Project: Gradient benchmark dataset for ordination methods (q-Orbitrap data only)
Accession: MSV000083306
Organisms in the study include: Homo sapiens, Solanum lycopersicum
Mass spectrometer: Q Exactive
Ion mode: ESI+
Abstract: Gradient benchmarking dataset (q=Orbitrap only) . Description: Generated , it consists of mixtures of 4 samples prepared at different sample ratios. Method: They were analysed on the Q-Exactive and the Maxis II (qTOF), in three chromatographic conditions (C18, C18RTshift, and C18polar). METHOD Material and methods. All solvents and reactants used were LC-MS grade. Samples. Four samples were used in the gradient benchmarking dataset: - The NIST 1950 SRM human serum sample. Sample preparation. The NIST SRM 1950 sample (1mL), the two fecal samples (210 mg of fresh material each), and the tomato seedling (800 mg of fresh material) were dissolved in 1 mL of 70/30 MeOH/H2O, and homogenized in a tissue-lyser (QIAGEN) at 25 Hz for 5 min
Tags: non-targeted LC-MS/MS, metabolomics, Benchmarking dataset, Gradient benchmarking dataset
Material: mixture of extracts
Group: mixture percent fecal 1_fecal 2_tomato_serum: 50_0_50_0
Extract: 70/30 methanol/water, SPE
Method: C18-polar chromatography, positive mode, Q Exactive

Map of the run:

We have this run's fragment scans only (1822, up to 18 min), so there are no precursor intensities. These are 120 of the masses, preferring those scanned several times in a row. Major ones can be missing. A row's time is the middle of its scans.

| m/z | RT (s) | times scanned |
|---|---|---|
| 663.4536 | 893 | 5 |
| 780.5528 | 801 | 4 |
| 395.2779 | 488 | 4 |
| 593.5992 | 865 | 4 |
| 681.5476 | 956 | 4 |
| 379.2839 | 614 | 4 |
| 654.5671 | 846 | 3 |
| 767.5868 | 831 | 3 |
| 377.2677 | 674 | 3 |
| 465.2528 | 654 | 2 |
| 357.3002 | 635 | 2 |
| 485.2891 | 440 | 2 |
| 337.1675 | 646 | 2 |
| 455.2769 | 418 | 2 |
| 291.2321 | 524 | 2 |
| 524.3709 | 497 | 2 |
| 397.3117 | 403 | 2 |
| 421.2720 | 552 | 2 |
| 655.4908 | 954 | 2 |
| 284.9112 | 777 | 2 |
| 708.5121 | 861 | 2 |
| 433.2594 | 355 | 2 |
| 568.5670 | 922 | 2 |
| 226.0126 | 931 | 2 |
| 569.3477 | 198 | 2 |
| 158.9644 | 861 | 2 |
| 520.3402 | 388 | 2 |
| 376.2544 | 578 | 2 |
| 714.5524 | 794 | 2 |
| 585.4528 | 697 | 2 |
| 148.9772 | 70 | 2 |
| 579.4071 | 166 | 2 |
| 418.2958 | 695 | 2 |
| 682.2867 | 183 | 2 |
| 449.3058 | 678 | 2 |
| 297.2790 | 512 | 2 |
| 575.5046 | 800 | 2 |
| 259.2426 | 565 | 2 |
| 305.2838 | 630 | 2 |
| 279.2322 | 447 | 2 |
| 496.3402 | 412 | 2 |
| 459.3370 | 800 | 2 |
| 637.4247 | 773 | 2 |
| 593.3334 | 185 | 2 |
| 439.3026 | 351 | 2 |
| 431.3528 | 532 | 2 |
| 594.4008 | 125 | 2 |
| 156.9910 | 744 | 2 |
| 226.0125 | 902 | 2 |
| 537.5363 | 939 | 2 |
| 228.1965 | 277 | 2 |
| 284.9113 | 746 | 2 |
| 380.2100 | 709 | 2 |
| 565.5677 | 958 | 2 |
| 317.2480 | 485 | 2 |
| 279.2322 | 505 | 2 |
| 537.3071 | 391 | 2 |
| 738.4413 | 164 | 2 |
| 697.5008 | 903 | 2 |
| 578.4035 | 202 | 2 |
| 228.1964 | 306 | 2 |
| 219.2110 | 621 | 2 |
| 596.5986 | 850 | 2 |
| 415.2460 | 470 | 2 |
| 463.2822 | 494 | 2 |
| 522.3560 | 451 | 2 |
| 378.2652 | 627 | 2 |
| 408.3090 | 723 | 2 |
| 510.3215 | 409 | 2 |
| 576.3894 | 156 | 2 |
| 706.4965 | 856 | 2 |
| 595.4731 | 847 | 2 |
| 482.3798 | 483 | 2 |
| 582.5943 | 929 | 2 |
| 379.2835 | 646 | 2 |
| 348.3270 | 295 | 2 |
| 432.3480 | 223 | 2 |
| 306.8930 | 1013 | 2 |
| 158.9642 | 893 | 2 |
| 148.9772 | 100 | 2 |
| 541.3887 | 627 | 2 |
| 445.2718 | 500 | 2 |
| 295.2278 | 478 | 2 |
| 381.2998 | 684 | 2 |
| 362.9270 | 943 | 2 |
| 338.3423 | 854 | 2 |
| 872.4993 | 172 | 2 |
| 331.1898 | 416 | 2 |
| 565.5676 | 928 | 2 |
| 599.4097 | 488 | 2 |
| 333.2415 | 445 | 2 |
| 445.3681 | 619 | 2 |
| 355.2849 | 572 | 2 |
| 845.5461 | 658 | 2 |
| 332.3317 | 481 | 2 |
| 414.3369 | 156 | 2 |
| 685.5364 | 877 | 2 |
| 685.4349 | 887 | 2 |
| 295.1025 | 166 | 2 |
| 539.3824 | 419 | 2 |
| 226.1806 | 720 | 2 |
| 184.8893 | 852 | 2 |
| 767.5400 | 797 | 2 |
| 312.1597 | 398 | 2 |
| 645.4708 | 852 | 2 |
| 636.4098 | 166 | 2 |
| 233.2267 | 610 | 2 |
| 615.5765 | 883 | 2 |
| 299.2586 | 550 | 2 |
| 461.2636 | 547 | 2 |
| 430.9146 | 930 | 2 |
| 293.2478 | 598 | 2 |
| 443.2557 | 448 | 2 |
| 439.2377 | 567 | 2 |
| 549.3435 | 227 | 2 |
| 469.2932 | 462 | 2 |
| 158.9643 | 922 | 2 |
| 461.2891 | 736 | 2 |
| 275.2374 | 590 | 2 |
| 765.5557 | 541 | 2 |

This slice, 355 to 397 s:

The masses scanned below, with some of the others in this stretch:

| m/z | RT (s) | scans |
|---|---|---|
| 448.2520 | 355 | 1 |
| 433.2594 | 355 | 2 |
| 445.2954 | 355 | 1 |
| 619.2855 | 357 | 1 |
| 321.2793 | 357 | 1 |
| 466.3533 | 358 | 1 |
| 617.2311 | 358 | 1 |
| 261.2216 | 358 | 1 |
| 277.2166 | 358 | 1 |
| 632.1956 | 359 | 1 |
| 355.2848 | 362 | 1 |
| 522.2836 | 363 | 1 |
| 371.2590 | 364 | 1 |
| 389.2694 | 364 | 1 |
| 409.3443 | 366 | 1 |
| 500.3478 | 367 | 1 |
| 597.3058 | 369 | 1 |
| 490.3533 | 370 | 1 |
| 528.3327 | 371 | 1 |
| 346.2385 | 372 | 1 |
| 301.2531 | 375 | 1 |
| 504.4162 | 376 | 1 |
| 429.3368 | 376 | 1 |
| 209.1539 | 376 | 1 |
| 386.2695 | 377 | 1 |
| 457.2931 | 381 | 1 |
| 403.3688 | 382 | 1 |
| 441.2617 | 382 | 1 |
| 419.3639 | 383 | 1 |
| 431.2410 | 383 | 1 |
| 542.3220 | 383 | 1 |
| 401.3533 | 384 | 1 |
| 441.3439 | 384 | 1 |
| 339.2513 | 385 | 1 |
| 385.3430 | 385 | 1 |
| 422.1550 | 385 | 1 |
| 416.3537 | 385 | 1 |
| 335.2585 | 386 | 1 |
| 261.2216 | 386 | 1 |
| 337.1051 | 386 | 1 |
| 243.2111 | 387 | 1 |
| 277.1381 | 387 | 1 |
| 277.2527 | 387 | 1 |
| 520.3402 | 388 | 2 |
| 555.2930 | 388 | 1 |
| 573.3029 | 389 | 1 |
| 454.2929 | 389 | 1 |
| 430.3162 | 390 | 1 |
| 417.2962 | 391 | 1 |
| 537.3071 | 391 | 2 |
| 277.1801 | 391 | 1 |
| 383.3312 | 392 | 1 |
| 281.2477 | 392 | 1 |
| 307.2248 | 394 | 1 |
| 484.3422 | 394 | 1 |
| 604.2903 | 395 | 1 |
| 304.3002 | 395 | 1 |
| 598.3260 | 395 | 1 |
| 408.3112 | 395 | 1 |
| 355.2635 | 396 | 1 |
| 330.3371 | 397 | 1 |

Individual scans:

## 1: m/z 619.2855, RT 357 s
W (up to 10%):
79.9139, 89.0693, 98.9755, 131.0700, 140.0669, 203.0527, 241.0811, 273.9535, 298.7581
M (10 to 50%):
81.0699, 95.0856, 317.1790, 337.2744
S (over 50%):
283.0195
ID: Probably LPI 18:2, C27H49O12P, as [M+Na]+. This scan alone may not settle the call. Confidence 0.85.

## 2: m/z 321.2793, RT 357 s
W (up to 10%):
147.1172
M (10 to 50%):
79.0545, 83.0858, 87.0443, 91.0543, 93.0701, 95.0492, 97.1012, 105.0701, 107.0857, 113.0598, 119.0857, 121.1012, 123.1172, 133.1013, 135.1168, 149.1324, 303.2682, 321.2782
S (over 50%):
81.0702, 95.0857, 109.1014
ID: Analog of FA 20:2; mass difference +12.0000, +C. Ion C21H37O2+, neutral C21H36O2. Treat the relationship as a lead only.

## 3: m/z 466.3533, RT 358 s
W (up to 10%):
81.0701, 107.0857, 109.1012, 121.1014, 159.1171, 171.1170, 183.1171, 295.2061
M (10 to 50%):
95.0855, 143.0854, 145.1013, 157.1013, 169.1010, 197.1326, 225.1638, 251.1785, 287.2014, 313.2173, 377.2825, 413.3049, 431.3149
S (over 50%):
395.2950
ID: Likely formula C27H44O5 ([M+NH4]+, ion C27H48NO5+). Confidence 0.95. Class: Steroids and steroid derivatives.
Structure candidates for C27H44O5 [M+NH4]+, most likely first:
  3alpha,12alpha-Dihydroxy-7-oxo-5beta-cholestan-26-oic acid, CC(CCCC(C)C1CCC2C3C(=O)CC4CC(O)CCC4(C)C3CC(O)C12C)C(=O)O (0.15)
  CC1(C)CCC(C(C)(O)C2CCC3(O)C4=CCC5CC(O)C(O)CC5(C)C4CCC23C)O1 (0.04)
  something else (0.81)

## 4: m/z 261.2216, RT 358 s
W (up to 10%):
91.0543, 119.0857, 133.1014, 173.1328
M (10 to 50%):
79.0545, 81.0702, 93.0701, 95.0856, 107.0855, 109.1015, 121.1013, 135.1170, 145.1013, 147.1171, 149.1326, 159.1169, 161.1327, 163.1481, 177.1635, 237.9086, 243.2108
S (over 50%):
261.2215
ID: The ion is C18H29O+. Confidence 1.00. Class: Fatty Acyls.

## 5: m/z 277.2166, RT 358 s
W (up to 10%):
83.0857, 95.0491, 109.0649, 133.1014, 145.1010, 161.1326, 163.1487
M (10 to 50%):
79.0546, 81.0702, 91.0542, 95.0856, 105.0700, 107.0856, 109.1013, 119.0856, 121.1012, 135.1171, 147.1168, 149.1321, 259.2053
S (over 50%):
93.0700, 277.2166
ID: The ion is C18H29O2+. Confidence 1.00.

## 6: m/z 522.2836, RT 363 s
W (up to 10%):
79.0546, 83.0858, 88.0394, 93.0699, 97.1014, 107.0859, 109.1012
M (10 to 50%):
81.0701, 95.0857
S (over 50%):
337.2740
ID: The ion is C24H45NO9P+. Confidence 1.00. Class: Glycerophospholipids.

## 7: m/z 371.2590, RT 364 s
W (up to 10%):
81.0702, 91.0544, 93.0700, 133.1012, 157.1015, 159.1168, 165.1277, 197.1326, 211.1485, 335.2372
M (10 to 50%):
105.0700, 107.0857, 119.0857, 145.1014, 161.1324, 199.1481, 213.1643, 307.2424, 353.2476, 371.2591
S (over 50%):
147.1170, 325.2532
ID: The ion is C24H35O3+. Confidence 1.00. Class: Steroids and steroid derivatives.

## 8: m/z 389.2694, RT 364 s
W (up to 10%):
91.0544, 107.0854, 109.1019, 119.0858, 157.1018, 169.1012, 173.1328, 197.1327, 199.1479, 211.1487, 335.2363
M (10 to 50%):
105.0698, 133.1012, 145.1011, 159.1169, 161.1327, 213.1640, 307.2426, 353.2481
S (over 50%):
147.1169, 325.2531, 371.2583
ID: The ion is C24H37O4+. Confidence 1.00. Class: Steroids and steroid derivatives.

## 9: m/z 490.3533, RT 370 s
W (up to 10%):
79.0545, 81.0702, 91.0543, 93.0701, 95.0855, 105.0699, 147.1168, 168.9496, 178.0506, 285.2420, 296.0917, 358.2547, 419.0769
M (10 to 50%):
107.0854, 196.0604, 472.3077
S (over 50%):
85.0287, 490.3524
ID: Tentatively the lipid CAR 22:5;O (C29H47NO5, [M+H]+). Confidence 0.77.

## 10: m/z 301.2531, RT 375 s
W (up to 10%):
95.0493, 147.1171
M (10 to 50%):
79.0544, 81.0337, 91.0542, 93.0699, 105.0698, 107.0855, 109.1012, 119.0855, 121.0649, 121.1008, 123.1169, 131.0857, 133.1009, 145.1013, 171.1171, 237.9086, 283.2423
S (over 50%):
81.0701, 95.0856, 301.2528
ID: The ion is C21H33O+. Confidence 0.99.

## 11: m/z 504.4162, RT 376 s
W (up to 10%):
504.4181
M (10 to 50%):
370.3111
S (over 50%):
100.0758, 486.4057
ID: Likely formula C30H53N3O3 ([M+H]+, ion C30H54N3O3+). Confidence 0.85.

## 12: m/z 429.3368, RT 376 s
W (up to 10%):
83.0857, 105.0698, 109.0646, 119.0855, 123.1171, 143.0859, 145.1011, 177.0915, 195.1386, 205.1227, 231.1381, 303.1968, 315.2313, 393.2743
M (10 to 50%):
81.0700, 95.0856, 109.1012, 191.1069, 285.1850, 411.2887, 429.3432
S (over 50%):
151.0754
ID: The ion is C28H45O3+. Confidence 0.99. Class: Prenol lipids.

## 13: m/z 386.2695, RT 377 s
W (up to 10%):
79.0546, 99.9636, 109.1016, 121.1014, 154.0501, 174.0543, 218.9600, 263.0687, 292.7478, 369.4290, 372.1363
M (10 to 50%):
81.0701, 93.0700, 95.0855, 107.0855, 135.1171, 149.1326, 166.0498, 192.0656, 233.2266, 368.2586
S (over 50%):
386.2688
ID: The ion is C24H36NO3+. Confidence 0.98.

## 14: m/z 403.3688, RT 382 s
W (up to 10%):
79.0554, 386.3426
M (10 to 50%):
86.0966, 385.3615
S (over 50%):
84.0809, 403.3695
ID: The ion is C26H47N2O+. Confidence 1.00.
Structure candidates for C26H46N2O [M+H]+, most likely first:
  CC(C)Cc1cc(C(C)(C)C)cc(C(C)(C)C)c1CCC(=O)NCCCCCN (0.08)
  1-[4-(aminomethyl)-4-phenylpiperidin-1-yl]tetradecan-2-ol, CCCCCCCCCCCCC(O)CN1CCC(CN)(c2ccccc2)CC1 (0.07)
  CC(C)C(=O)C1CCC2(CC1)CC(N1CCC(N3CCC(C(C)C)CC3)CC1)C2 (0.06)
  something else (0.79)

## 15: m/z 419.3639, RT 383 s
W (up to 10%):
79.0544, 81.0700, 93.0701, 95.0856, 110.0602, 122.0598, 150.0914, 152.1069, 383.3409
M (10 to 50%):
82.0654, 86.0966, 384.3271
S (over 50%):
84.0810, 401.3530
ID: The ion is C26H47N2O2+. Confidence 0.99.

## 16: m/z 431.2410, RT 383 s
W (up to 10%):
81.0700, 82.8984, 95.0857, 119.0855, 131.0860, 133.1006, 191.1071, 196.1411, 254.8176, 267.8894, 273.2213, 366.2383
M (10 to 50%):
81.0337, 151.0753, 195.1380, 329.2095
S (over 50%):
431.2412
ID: Tentative composition C23H36NaO6+. Confidence 0.56.

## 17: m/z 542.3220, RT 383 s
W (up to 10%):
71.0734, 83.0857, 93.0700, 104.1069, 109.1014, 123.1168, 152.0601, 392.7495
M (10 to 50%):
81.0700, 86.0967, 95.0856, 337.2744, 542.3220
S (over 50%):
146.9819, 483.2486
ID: Likely formula C26H50NO7P ([M+Na]+, ion C26H50NNaO7P+). Confidence 0.97. Class: Glycerophospholipids.

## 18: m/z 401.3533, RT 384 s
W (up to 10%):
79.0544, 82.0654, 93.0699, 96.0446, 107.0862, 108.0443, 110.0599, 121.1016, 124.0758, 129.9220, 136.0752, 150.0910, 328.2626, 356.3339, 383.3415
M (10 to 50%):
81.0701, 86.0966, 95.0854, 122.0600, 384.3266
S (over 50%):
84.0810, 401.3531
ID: Tentative composition C26H45N2O+. Confidence 0.72.

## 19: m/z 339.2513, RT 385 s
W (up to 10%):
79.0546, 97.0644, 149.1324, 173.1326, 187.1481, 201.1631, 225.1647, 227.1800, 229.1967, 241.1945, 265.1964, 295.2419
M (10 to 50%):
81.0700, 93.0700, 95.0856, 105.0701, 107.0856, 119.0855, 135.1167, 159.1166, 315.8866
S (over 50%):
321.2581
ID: Low-mass fragments fit 119.0855 C9H11+, 107.0856 C8H11+, 95.0856 C7H11+, 93.0700 C7H9+, 81.0700 C6H9+.

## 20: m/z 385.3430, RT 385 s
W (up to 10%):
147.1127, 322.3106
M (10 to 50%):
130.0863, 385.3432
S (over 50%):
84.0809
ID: Likely formula C22H44N2O3 ([M+H]+, ion C22H45N2O3+). Confidence 0.99. Class: Carboxylic acids and derivatives.
Structure candidates for C22H44N2O3 [M+H]+, most likely first:
  2-amino-6-(hexadecanoylamino)hexanoic acid, CCCCCCCCCCCCCCCC(=O)NCCCCC(N)C(=O)O (0.18)
  Lys-C16:0, CCCCCCCCCCCCCCCC(=O)NC(CCCCN)C(=O)O (0.12)
  something else (0.70)

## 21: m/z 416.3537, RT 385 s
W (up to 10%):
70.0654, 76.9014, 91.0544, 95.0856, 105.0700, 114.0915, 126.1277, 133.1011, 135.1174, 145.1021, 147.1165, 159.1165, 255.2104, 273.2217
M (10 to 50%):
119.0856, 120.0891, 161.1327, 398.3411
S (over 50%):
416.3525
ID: Likely Tomatidine, CC1CCC2(NC1)OC1CC3C4CCC5CC(O)CCC5(C)C4CCC3(C)C1C2C or a close isomer (C27H45NO2, [M+H]+). Confidence 0.82. Class: Steroids and steroid derivatives.
Structure candidates for C27H45NO2 [M+H]+, most likely first:
  Tomatidine, CC1CCC2(NC1)OC1CC3C4CCC5CC(O)CCC5(C)C4CCC3(C)C1C2C (0.24)
  CC1=C(CCC(C)CN)OC2CC3C4CCC5CC(O)CCC5(C)C4CCC3(C)C12 (0.06)
  something else (0.70)

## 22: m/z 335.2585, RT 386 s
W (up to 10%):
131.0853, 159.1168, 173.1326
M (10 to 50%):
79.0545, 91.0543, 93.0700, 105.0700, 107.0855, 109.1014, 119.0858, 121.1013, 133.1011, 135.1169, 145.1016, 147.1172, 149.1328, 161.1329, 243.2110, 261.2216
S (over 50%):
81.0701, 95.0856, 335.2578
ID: The ion is C21H35O3+. Confidence 1.00.

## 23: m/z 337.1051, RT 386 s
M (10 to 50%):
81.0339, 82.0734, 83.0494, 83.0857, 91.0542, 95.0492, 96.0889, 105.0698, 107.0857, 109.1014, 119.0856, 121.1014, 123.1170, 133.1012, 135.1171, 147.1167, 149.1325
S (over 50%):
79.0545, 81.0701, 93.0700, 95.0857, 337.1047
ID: Likely formula C18H18O5 ([M+Na]+, ion C18H18NaO5+). Confidence 0.77.

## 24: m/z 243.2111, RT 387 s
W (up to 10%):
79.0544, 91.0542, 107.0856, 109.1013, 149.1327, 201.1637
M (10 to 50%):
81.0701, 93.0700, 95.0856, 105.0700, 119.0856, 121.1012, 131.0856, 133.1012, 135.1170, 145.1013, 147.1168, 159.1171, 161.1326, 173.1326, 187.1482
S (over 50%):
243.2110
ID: The ion is C18H27+. Confidence 1.00.

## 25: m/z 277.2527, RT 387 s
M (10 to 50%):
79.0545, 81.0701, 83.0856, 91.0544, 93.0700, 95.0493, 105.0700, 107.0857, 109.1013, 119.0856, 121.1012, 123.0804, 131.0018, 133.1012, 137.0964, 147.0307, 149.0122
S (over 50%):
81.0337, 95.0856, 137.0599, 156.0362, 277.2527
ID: The ion is C19H33O+. Confidence 0.99.

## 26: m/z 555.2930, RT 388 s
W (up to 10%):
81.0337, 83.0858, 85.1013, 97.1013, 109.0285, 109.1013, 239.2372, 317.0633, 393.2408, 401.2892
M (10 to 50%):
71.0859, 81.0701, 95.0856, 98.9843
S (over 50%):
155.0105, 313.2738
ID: Lipid LPI 16:0 (C25H49O12P, [M+H-H2O]+); chains and positions are not fixed. Confidence 0.91.

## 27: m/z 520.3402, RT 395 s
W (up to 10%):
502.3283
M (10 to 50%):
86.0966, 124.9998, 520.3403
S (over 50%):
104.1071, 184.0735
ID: Elutes with scan 17, and together they fit one molecule, C26H50NO7P, as [M+Na]+ there and [M+H]+ here. Lipid: LPC 18:2 (C26H50NO7P, [M+H]+). The chain is known only by its carbons and double bonds.

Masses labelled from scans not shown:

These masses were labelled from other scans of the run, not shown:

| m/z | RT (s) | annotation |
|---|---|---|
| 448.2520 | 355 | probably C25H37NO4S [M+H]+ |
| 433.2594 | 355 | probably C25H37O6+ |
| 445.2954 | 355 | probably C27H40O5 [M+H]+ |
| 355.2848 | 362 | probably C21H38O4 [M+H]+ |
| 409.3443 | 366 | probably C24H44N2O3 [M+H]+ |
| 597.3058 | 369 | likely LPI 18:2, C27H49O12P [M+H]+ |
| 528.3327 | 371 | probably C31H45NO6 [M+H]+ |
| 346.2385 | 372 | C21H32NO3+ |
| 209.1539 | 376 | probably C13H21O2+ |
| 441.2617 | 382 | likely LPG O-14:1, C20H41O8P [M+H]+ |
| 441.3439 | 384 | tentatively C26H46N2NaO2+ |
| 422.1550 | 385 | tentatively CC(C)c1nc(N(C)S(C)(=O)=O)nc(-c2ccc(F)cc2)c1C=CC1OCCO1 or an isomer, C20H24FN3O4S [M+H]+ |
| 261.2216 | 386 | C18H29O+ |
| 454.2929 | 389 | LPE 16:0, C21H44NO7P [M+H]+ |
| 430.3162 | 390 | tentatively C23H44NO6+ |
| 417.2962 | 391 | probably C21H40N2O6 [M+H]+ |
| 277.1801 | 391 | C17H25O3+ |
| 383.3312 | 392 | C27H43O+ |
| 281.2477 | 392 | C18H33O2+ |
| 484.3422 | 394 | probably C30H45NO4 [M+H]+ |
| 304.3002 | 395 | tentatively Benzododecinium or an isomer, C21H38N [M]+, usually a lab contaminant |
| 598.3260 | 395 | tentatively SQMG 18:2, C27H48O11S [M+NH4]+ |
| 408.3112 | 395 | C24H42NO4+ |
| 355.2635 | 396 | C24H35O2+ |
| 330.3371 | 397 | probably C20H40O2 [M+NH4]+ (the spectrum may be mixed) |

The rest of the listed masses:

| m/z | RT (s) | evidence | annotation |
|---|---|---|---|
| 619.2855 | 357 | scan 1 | likely LPI 18:2, C27H49O12P [M+Na]+ |
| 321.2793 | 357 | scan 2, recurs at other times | C21H37O2+ (perhaps background, or a peak's tail) |
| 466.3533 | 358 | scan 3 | probably C27H44O5 [M+NH4]+ |
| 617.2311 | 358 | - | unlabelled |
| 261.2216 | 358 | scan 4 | C18H29O+ |
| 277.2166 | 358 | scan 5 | C18H29O2+ |
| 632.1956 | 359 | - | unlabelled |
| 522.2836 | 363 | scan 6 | C24H45NO9P+ |
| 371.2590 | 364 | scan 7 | C24H35O3+ |
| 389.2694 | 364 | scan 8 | C24H37O4+ |
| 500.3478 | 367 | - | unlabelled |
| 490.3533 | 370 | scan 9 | tentatively CAR 22:5;O, C29H47NO5 [M+H]+ |
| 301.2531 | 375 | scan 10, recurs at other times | C21H33O+ (perhaps background, or a peak's tail) |
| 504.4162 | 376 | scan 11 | probably C30H53N3O3 [M+H]+ |
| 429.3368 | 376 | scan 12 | C28H45O3+ |
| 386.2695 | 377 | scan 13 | C24H36NO3+ |
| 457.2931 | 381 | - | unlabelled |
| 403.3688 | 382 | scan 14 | C26H47N2O+ |
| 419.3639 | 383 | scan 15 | C26H47N2O2+ |
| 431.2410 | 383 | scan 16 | tentatively C23H36NaO6+ |
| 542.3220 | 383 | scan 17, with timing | probably [M+Na]+ of the molecule that gives 520.3402 (LPC 18:2) |
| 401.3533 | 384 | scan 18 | tentatively C26H45N2O+ |
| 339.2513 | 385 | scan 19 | unlabelled |
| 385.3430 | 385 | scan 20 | probably C22H44N2O3 [M+H]+ |
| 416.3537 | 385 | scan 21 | likely Tomatidine or an isomer, C27H45NO2 [M+H]+ |
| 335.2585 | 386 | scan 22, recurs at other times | C21H35O3+ (perhaps background, or a peak's tail) |
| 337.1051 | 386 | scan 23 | probably C18H18O5 [M+Na]+ |
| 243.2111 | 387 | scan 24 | C18H27+ |
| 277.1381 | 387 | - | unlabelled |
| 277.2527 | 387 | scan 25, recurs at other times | C19H33O+ (perhaps background, or a peak's tail) |
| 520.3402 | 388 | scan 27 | LPC 18:2, C26H50NO7P [M+H]+ |
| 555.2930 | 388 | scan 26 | LPI 16:0, C25H49O12P [M+H-H2O]+ |
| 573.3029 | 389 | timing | probably [M+H]+ of the molecule that gives 555.2930 (LPI 16:0) |
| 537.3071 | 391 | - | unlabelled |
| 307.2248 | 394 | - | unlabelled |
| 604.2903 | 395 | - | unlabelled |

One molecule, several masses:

- At 388 s, 2 masses probably come from one molecule, LPC 18:2 (C26H50NO7P): 520.3402 [M+H]+ and 542.3220 [M+Na]+.
- At 388 s, 2 masses probably come from one molecule, LPI 16:0 (C25H49O12P): 555.2930 [M+H-H2O]+ and 573.3029 [M+H]+.